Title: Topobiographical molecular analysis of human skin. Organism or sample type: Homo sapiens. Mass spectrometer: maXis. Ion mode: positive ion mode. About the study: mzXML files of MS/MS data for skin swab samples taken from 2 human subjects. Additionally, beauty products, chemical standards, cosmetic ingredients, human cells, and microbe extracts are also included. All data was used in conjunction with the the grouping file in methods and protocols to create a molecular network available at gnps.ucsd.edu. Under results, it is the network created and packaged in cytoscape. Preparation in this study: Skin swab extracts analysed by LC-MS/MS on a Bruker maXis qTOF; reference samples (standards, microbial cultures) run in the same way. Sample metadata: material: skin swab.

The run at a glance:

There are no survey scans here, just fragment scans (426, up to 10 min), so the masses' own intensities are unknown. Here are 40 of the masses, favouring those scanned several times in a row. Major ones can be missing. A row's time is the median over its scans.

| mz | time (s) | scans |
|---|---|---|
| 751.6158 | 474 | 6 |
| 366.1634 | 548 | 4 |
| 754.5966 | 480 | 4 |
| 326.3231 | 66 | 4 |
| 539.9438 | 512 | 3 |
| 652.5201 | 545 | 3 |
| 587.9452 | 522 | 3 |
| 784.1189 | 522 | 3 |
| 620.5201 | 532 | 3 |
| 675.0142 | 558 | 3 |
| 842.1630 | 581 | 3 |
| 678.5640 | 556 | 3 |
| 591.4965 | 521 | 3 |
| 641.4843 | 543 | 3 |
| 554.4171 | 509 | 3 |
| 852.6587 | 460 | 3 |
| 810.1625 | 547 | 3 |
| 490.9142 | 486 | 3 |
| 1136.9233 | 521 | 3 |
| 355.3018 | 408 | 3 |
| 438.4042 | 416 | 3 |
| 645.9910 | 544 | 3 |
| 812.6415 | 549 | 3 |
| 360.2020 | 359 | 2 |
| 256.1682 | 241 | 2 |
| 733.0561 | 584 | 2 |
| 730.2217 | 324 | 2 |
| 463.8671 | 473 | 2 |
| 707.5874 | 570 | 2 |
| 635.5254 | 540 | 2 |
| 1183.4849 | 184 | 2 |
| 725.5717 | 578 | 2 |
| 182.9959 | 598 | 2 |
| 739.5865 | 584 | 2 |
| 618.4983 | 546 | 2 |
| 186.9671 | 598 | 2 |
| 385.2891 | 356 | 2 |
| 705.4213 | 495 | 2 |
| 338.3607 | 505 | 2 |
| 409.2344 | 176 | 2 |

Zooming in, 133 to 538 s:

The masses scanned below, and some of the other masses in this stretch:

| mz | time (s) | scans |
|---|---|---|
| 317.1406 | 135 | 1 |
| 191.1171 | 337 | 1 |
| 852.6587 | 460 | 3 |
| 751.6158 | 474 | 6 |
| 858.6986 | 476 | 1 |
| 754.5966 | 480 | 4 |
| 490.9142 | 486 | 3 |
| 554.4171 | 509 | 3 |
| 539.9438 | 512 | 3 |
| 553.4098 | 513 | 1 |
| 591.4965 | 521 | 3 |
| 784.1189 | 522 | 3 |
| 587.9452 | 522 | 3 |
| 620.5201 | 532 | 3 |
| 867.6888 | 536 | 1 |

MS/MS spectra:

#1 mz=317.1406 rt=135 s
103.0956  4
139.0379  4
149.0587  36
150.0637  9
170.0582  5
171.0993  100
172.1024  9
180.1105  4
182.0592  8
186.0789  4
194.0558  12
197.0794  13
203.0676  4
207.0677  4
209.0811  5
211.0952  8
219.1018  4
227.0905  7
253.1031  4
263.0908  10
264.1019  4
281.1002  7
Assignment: Ion C18H21O5+, likely [M+H]+ of C18H20O5; structure open. A better scan would help confirm this. (p = 0.76).
Annotated peaks: m/z 263.0908 C14H15O5+ (loss of C4H6); m/z 253.1031 C13H17O5+ (loss of C5H4); m/z 227.0905 C11H15O5+ (loss of C7H6); m/z 219.1018 C13H15O3+ (loss of C5H6O2); m/z 211.0952 C11H15O4+; m/z 209.0811 C11H13O4+; m/z 203.0676 C12H11O3+; m/z 197.0794 C10H13O4+; m/z 171.0993 C9H15O3+; m/z 149.0587 C9H9O2+; m/z 139.0379 C7H7O3+

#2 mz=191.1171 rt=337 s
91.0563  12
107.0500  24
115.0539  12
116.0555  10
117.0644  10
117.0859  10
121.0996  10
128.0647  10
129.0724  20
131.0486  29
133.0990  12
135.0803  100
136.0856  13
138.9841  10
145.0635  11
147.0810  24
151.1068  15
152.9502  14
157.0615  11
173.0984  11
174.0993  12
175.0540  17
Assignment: Ion formula probably C11H15N2O+. A better scan would help confirm this. (p = 0.74).
Annotated peaks: m/z 147.0810 C10H11O+ (loss of CH4N2); m/z 145.0635 C10H9O+ (loss of CH6N2); m/z 135.0803 C9H11O+ (loss of C2H4N2); m/z 133.0990 C10H13+ (loss of CH2N2O); m/z 131.0486 C9H7O+ (loss of C2H8N2); m/z 121.0996 C9H13+ (loss of C2H2N2O); m/z 115.0539 C9H7+ (loss of C2H8N2O); m/z 107.0500 C7H7O+ (loss of C4H8N2)

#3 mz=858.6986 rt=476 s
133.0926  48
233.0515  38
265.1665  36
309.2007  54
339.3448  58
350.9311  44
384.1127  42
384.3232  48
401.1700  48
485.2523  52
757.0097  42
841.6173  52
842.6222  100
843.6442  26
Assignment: Ion formula probably C56H92NO5+. This ion alone may not settle the call.

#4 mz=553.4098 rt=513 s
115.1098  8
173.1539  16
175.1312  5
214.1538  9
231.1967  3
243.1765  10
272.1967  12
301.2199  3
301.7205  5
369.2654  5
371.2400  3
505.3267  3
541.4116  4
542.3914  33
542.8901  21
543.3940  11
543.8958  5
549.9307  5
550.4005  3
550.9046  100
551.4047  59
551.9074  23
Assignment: Ion formula probably C32H57O7+. This ion alone may not settle the call. Much of the strong signal is not assigned to this ion.

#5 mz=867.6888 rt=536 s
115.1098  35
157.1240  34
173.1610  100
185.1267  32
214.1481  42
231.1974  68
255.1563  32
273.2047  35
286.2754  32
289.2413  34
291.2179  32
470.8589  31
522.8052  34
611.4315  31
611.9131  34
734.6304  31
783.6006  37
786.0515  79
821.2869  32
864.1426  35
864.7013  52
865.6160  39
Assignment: Ion formula probably C58H91O5+.

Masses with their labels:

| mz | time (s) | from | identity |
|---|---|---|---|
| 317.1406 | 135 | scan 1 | probably C18H20O5 [M+H]+ |
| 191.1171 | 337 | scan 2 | tentatively C11H15N2O+ |
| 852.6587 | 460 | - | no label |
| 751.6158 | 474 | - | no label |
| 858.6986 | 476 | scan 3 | tentatively C56H92NO5+ |
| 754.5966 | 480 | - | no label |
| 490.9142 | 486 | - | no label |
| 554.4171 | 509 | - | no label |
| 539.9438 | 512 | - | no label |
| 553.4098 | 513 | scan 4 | tentatively C32H57O7+ (the spectrum may be mixed) |
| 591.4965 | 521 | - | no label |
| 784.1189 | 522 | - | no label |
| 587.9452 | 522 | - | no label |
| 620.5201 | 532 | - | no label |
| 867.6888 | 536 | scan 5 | tentatively C58H91O5+ |